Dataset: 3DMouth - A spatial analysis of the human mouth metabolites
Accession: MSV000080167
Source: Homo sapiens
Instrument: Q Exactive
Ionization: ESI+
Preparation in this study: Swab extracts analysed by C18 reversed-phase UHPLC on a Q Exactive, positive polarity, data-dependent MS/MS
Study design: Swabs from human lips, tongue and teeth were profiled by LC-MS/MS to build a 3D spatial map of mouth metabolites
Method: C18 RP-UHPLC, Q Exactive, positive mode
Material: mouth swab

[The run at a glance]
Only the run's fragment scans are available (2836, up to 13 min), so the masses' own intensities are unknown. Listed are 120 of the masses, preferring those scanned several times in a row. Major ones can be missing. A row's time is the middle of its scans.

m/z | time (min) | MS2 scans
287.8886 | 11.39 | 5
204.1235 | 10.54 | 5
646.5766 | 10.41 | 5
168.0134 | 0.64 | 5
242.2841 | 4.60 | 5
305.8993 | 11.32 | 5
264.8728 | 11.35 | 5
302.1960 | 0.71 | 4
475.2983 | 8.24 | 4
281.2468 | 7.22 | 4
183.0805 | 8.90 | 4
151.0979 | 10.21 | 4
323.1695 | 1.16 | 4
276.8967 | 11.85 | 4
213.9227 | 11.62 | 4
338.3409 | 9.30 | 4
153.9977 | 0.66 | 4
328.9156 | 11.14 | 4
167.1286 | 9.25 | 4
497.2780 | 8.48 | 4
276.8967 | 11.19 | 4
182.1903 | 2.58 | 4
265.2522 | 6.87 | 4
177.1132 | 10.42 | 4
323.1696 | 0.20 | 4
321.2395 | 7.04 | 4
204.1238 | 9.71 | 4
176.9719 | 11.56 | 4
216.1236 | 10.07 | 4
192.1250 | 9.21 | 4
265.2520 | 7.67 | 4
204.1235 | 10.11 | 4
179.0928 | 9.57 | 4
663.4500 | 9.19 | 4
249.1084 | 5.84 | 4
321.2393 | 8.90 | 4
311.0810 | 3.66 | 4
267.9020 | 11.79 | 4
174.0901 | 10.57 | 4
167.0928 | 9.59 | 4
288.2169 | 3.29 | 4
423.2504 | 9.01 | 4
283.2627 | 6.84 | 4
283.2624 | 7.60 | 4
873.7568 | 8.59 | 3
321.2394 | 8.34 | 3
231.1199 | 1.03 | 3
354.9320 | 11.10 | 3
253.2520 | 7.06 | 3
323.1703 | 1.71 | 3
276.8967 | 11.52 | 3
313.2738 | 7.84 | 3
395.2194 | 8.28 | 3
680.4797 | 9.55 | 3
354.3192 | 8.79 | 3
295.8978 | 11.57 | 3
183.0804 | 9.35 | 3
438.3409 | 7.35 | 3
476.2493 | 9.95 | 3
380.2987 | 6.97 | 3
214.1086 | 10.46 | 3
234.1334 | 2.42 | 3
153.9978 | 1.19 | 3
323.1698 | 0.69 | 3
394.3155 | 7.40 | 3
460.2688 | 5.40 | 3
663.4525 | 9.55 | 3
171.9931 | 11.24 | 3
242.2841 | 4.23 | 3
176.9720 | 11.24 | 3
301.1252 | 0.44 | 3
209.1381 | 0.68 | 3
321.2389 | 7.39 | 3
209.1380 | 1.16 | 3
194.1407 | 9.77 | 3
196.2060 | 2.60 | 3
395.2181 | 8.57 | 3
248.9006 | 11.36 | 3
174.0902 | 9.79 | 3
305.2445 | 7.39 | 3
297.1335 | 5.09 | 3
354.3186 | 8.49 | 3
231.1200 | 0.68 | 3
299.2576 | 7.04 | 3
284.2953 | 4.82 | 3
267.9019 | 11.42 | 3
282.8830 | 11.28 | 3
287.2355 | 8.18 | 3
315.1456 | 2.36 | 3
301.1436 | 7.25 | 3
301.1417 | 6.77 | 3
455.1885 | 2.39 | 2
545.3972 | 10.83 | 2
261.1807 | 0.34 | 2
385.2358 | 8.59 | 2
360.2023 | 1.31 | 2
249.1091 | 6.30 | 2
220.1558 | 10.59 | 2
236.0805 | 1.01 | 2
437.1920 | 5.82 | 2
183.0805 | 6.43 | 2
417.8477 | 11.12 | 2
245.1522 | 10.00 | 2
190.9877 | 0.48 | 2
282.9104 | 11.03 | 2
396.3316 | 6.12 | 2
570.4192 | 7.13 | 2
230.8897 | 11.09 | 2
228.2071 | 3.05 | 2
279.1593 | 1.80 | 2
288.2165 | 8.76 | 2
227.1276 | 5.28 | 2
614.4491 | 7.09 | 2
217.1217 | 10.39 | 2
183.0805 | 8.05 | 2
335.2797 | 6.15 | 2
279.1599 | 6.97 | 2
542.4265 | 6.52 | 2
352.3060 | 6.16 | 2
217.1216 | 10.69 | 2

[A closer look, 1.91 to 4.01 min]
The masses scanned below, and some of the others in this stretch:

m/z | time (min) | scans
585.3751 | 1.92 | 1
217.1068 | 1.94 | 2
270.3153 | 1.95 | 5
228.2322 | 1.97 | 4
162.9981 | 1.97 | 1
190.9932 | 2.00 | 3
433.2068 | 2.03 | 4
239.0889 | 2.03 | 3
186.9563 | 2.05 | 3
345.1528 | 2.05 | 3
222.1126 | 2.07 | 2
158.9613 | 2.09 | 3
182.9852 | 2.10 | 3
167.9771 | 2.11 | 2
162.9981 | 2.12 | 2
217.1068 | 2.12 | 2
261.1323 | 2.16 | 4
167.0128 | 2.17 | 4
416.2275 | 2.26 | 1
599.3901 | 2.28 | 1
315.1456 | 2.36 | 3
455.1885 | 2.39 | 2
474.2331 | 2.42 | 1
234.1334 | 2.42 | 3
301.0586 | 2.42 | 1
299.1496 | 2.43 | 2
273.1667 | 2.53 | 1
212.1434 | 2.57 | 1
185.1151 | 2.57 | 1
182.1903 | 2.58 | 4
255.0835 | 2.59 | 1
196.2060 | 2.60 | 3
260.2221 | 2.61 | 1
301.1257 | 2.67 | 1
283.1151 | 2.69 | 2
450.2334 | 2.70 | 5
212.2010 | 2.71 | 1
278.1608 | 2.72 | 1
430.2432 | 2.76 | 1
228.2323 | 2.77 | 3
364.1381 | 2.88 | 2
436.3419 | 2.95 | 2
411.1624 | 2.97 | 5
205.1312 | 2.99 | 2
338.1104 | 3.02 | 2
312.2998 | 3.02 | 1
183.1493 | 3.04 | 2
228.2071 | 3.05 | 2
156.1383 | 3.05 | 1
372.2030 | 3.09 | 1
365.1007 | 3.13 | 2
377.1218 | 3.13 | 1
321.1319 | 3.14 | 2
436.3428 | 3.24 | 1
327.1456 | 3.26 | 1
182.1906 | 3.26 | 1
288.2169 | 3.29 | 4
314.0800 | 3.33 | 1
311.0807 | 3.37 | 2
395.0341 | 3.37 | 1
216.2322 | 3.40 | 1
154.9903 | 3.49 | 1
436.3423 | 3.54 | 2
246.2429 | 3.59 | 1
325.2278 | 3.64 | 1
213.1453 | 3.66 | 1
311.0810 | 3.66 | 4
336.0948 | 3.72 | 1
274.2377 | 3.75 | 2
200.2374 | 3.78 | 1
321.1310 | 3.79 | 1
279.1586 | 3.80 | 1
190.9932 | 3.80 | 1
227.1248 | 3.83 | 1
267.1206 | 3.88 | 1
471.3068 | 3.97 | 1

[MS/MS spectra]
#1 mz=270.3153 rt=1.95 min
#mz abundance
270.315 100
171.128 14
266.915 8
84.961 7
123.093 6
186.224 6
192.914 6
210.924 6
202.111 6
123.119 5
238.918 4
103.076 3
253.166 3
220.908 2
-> Tentative composition C18H40N+. This scan alone may not settle the call.

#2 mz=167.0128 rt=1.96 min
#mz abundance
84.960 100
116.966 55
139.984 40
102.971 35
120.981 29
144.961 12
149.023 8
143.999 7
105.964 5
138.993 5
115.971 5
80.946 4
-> Reads as inorganic or metal-containing ion.

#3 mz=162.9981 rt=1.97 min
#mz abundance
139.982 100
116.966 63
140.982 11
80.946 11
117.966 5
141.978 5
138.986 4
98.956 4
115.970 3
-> Reads as inorganic or metal-containing ion.

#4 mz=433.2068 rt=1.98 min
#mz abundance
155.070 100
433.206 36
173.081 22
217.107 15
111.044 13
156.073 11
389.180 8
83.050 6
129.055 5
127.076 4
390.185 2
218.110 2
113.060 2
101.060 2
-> Tentatively 1,4,7,14,17,20-hexaoxacyclohexacosane-8,13,21,26-tetrone, O=C1CCCCC(=O)OCCOCCOC(=O)CCCCC(=O)OCCOCCO1 (C20H32O10, [M+H]+). Class: Carboxylic acids and derivatives.
Possible structures for C20H32O10 [M+H]+ (probability):
  1,4,7,14,17,20-hexaoxacyclohexacosane-8,13,21,26-tetrone, O=C1CCCCC(=O)OCCOCCOC(=O)CCCCC(=O)OCCOCCO1 (67%)
  none of these (33%)
Annotated peaks:
  433.206 = C20H33O10+ (precursor)
  389.180 = C18H29O9+ (C2H4O lost)
  217.107 = C10H17O5+
  173.081 = C8H13O4+
  155.070 = C8H11O3+
  129.055 = C6H9O3+
  127.076 = C7H11O2+
  111.044 = C6H7O2+
  83.050 = C5H7O+

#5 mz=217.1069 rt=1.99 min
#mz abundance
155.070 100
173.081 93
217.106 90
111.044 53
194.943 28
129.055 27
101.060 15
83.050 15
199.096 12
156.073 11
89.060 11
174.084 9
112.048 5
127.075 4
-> Tentative composition C10H17O5+.
Annotated peaks:
  217.106 = C10H17O5+ (precursor)
  199.096 = C10H15O4+ (H2O lost)
  173.081 = C8H13O4+ (C2H4O lost)
  155.070 = C8H11O3+ (C2H6O2 lost)
  129.055 = C6H9O3+ (C4H8O2 lost)
  127.075 = C7H11O2+ (C3H6O3 lost)
  111.044 = C6H7O2+
  101.060 = C5H9O2+
  89.060 = C4H9O2+
  83.050 = C5H7O+

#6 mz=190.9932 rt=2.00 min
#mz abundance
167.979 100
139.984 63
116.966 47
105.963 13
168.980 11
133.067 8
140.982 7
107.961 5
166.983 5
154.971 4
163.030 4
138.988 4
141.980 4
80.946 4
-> Reads as inorganic or metal-containing ion.

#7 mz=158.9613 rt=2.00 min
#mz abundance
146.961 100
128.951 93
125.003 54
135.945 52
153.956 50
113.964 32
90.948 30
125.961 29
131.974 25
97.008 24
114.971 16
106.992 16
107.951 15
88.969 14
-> Reads as salt cluster ion.

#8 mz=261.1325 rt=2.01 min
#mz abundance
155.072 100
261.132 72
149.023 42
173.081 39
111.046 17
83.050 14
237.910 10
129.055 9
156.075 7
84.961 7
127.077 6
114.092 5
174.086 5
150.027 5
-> Probably not a sample metabolite as such: magnesium adduct ion, MgC12H19N3O2+.

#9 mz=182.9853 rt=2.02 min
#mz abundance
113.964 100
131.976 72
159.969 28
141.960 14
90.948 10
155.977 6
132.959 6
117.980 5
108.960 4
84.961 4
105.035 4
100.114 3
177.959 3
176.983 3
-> Reads as inorganic or metal-containing ion.

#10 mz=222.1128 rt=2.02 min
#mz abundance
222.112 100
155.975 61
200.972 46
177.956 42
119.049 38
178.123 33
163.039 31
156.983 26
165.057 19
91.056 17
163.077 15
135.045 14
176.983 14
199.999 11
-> The ion is C12H16NO3+.

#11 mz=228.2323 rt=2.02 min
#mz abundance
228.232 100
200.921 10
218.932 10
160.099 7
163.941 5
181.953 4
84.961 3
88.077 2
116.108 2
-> Reads as inorganic or metal-containing ion.

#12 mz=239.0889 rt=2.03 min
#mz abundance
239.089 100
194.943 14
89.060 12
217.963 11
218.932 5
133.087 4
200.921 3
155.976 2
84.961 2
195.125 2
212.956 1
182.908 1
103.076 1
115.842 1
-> Tentative composition C10H16NaO5+. Another ion of the same compound would help confirm this.

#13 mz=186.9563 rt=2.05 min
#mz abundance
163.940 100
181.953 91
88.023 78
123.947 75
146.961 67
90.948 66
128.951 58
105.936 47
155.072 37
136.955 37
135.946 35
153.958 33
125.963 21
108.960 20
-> Reads as inorganic or metal-containing ion.

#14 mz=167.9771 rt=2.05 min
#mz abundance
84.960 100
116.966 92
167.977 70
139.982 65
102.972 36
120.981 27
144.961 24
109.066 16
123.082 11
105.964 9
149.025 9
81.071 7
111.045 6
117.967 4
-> Reads as inorganic or metal-containing ion.

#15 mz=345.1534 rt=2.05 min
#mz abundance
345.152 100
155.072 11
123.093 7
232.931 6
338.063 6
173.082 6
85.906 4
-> Tentative composition C14H26NaO8+. Another ion of the same compound would help confirm this.

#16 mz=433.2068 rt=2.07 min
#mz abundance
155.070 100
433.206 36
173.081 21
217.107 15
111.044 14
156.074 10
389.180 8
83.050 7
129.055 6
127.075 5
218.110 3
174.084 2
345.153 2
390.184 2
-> Tentatively 1,4,7,14,17,20-hexaoxacyclohexacosane-8,13,21,26-tetrone, O=C1CCCCC(=O)OCCOCCOC(=O)CCCCC(=O)OCCOCCO1 (C20H32O10, [M+H]+). Class: Carboxylic acids and derivatives.
Possible structures for C20H32O10 [M+H]+ (probability):
  1,4,7,14,17,20-hexaoxacyclohexacosane-8,13,21,26-tetrone, O=C1CCCCC(=O)OCCOCCOC(=O)CCCCC(=O)OCCOCCO1 (67%)
  none of these (33%)
Annotated peaks:
  433.206 = C20H33O10+ (precursor)
  389.180 = C18H29O9+ (C2H4O lost)
  217.107 = C10H17O5+
  173.081 = C8H13O4+
  155.070 = C8H11O3+
  129.055 = C6H9O3+
  127.075 = C7H11O2+
  111.044 = C6H7O2+
  83.050 = C5H7O+

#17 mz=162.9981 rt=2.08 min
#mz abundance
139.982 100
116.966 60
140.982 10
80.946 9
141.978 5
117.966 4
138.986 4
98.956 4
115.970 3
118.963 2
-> Reads as inorganic or metal-containing ion.

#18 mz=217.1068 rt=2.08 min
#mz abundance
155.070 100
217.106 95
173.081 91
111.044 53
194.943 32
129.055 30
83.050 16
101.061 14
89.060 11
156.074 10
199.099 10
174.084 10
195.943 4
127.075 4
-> Tentative composition C10H17O5+.
Annotated peaks:
  217.106 = C10H17O5+ (precursor)
  199.099 = C10H15O4+ (H2O lost)
  173.081 = C8H13O4+ (C2H4O lost)
  155.070 = C8H11O3+ (C2H6O2 lost)
  129.055 = C6H9O3+ (C4H8O2 lost)
  111.044 = C6H7O2+
  101.061 = C5H9O2+
  89.060 = C4H9O2+
  83.050 = C5H7O+

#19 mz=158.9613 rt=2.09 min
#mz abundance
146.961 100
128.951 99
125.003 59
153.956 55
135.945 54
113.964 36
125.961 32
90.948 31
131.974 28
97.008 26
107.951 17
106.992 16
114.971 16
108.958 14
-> Reads as salt cluster ion.

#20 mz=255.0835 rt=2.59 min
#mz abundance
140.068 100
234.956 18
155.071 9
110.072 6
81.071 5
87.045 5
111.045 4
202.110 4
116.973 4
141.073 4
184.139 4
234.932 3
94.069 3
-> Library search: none. Formula: undetermined. Fragments with one fitting formula: 81.071 C6H9+.

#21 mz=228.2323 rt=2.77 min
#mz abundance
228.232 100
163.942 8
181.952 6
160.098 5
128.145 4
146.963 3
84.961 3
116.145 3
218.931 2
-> Tentative composition C14H30NO+. This scan alone may not settle the call.

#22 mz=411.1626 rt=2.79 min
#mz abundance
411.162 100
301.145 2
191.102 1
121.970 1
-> Tentative composition C18H28NaO9+. Another ion of the same compound would help confirm this.

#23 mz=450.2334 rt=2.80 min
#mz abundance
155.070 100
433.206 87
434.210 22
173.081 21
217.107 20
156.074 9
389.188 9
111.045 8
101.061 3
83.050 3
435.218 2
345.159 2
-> [M+NH4]+ of C20H32O10, probably 1,4,7,14,17,20-hexaoxacyclohexacosane-8,13,21,26-tetrone, O=C1CCCCC(=O)OCCOCCOC(=O)CCCCC(=O)OCCOCCO1. Class: Carboxylic acids and derivatives.
Possible structures for C20H32O10 [M+NH4]+ (probability):
  1,4,7,14,17,20-hexaoxacyclohexacosane-8,13,21,26-tetrone, O=C1CCCCC(=O)OCCOCCOC(=O)CCCCC(=O)OCCOCCO1 (74%)
  none of these (26%)
Annotated peaks:
  433.206 = C20H33O10+ (NH3 lost)
  217.107 = C10H17O5+
  173.081 = C8H13O4+
  155.070 = C8H11O3+
  111.045 = C6H7O2+

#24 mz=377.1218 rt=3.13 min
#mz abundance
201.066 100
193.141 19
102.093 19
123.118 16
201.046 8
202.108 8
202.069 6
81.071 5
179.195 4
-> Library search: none. Formula: undetermined. Fragments with one fitting formula: 123.118 C9H15+, 81.071 C6H9+.

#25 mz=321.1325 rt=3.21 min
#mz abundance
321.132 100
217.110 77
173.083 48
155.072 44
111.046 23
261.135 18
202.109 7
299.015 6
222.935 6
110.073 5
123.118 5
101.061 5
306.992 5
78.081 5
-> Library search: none. Tentative formulas, best first: C17H21O6+, score 0.72. The first would be C17H20O6 as [M+H]+. Under C17H21O6+: assigned product ions: 217.110 C10H17O5+, 173.083 C8H13O4+, 155.072 C8H11O3+, 123.118 C9H15+, 111.046 C6H7O2+, 101.061 C5H9O2+.

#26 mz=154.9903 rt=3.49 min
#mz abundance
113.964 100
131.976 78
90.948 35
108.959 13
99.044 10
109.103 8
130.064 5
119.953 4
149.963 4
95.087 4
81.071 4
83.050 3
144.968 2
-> Reads as inorganic or metal-containing ion.

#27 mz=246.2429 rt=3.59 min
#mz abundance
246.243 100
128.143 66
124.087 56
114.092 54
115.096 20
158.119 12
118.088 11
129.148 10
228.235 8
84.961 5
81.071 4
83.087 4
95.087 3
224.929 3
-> Tentative composition C14H32NO2+.
Annotated peaks:
  246.243 = C14H32NO2+ (precursor)
  228.235 = C14H30NO+ (H2O lost)
  128.143 = C8H18N+
  118.088 = C5H12NO2+
  114.092 = C6H12NO+
  95.087 = C7H11+
  83.087 = C6H11+
  81.071 = C6H9+

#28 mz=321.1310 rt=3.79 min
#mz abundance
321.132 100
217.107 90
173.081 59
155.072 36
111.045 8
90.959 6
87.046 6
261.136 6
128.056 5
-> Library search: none. Tentative formulas, best first: C12H26KO7+, score 0.11. Fragments with one fitting formula: 87.046 C4H7O2+.

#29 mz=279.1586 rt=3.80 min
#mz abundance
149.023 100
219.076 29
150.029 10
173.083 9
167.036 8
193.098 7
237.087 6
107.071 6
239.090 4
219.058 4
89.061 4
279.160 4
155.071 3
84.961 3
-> C16H23O4+; most likely C16H22O4 as [M+H]+. No structure assigned. Class: Benzene and substituted derivatives.
Annotated peaks:
  279.160 = C16H23O4+ (precursor)
  173.083 = C8H13O4+
  167.036 = C8H7O4+
  149.023 = C8H5O3+
  107.071 = C4H11O3+

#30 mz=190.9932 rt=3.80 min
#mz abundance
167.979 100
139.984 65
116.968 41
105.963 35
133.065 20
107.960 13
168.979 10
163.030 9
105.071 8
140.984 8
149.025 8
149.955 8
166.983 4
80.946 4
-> Reads as inorganic or metal-containing ion.

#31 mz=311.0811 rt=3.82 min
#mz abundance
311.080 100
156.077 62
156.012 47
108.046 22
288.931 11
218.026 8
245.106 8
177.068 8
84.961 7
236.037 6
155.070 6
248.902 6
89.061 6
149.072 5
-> Tentatively Sulfadimethoxine, COc1cc(NS(=O)(=O)c2ccc(N)cc2)nc(OC)n1 (C12H14N4O4S, [M+H]+). Class: Benzene and substituted derivatives.
Possible structures for C12H14N4O4S [M+H]+ (probability):
  Sulfadimethoxine, COc1cc(NS(=O)(=O)c2ccc(N)cc2)nc(OC)n1 (70%)
  Sulfadoxine, COc1ncnc(NS(=O)(=O)c2ccc(N)cc2)c1OC (12%)
  sulphamoprine, COc1cc(OC)nc(NS(=O)(=O)c2ccc(N)cc2)n1 (8%)
  none of these (10%)
Annotated peaks:
  311.080 = C12H15N4O4S+ (precursor)
  245.106 = C12H13N4O2+ (H2O2S lost)
  236.037 = C11H10NO3S+ (CH5N3O lost)
  177.068 = C9H9N2O2+
  156.077 = C6H10N3O2+
  156.012 = C6H6NO2S+
  155.070 = C8H11O3+
  149.072 = C8H9N2O+
  108.046 = C6H6NO+
  89.061 = C4H9O2+

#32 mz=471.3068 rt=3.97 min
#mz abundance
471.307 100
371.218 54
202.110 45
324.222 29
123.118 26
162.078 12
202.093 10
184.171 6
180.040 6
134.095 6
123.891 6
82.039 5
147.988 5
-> Tentative composition C24H43N2O7+.
Annotated peaks:
  471.307 = C24H43N2O7+ (precursor)
  371.218 = C18H31N2O6+
  184.171 = C11H22NO+
  162.078 = C6H12NO4+
  147.988 = C3H2NO6+
  123.118 = C9H15+

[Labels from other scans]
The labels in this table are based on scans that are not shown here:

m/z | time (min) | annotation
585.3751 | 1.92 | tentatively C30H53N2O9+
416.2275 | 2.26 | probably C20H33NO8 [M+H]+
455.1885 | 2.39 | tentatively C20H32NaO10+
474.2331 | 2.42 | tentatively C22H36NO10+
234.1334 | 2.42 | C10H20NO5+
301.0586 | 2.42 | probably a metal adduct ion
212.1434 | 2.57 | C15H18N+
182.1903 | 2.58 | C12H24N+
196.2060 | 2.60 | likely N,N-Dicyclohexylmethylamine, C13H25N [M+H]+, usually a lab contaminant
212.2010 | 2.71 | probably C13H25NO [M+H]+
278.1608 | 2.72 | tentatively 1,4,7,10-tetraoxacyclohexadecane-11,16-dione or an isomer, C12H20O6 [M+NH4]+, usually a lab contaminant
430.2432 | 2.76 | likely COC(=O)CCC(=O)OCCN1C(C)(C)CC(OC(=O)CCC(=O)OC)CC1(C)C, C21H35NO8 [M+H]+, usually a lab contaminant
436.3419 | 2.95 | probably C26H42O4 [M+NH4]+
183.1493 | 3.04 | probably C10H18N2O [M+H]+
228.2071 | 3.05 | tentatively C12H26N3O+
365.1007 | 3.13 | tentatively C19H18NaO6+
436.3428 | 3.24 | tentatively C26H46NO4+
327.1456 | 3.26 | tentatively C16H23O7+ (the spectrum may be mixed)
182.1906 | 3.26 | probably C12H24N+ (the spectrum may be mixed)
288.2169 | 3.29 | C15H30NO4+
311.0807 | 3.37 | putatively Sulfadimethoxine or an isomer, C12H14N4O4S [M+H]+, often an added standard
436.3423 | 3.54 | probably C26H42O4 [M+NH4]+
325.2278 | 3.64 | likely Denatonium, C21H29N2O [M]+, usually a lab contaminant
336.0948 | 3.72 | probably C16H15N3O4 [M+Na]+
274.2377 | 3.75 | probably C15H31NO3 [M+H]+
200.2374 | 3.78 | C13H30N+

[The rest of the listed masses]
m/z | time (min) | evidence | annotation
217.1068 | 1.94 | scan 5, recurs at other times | tentatively C10H17O5+ (perhaps background, or a peak's tail)
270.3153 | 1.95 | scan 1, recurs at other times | tentatively C18H40N+ (perhaps background, or a peak's tail)
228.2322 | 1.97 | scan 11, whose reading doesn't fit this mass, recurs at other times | unlabelled (perhaps background, or a peak's tail)
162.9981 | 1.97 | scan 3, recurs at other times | probably an inorganic or metal-containing ion (perhaps background, or a peak's tail)
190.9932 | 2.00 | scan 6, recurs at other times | probably an inorganic or metal-containing ion (perhaps background, or a peak's tail)
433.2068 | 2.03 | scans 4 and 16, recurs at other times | tentatively 1,4,7,14,17,20-hexaoxacyclohexacosane-8,13,21,26-tetrone, C20H32O10 [M+H]+, usually a lab contaminant (perhaps background, or a peak's tail)
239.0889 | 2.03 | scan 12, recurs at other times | tentatively C10H16NaO5+ (perhaps background, or a peak's tail)
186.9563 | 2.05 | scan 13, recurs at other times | probably an inorganic or metal-containing ion (perhaps background, or a peak's tail)
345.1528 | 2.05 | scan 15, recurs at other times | tentatively C14H26NaO8+ (perhaps background, or a peak's tail)
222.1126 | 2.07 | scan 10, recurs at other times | probably C12H16NO3+ (perhaps background, or a peak's tail)
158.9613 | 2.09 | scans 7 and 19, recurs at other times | probably a salt cluster ion (perhaps background, or a peak's tail)
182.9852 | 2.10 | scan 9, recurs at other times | probably an inorganic or metal-containing ion (perhaps background, or a peak's tail)
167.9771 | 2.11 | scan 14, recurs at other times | probably an inorganic or metal-containing ion (perhaps background, or a peak's tail)
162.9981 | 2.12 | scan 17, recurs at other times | probably an inorganic or metal-containing ion (perhaps background, or a peak's tail)
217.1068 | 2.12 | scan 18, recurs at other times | tentatively C10H17O5+ (perhaps background, or a peak's tail)
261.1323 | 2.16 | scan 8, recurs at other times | probably a magnesium adduct ion (perhaps background, or a peak's tail)
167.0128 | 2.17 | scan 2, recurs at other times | probably an inorganic or metal-containing ion (perhaps background, or a peak's tail)
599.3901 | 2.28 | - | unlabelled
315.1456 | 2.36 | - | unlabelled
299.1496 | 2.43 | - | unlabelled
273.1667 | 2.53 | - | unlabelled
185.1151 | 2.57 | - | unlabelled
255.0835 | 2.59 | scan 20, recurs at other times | unlabelled (perhaps background, or a peak's tail)
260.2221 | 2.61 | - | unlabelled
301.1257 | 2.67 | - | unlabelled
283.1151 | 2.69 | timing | probably [M+Na]+ of the molecule that gives 278.1608 (tentatively 1,4,7,10-tetraoxacyclohexadecane-11,16-dione or an isomer), usually a lab contaminant
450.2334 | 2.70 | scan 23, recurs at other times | likely 1,4,7,14,17,20-hexaoxacyclohexacosane-8,13,21,26-tetrone, C20H32O10 [M+NH4]+, usually a lab contaminant (perhaps background, or a peak's tail)
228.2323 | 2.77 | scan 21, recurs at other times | tentatively C14H30NO+ (perhaps background, or a peak's tail)
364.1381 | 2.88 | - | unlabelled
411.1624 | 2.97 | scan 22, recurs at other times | tentatively C18H28NaO9+ (perhaps background, or a peak's tail)
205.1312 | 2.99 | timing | probably [M+Na]+ of the molecule that gives 183.1493 (C10H18N2O)
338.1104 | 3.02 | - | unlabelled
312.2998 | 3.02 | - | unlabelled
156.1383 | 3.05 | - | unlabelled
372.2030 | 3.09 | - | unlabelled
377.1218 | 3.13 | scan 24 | unlabelled
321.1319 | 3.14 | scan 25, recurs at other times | unlabelled (perhaps background, or a peak's tail)
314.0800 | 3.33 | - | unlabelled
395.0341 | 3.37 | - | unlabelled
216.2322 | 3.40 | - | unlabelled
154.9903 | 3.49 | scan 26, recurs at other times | probably an inorganic or metal-containing ion (perhaps background, or a peak's tail)
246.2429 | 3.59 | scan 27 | tentatively C14H32NO2+
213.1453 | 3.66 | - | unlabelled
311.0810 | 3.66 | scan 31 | tentatively Sulfadimethoxine, C12H14N4O4S [M+H]+, often an added standard
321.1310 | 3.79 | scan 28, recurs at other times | unlabelled (perhaps background, or a peak's tail)
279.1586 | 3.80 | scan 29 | probably C16H22O4 [M+H]+
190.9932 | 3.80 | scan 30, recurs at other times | probably an inorganic or metal-containing ion (perhaps background, or a peak's tail)
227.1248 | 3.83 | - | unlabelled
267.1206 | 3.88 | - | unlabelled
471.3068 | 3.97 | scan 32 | tentatively C24H43N2O7+

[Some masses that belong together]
- At 2.72 min, 2 masses probably come from one molecule, tentatively 1,4,7,10-tetraoxacyclohexadecane-11,16-dione or an isomer (C12H20O6), usually a lab contaminant: 278.1608 [M+NH4]+ and 283.1151 [M+Na]+.
- At 3.04 min, 2 masses probably come from one molecule, C10H18N2O: 183.1493 [M+H]+ and 205.1312 [M+Na]+.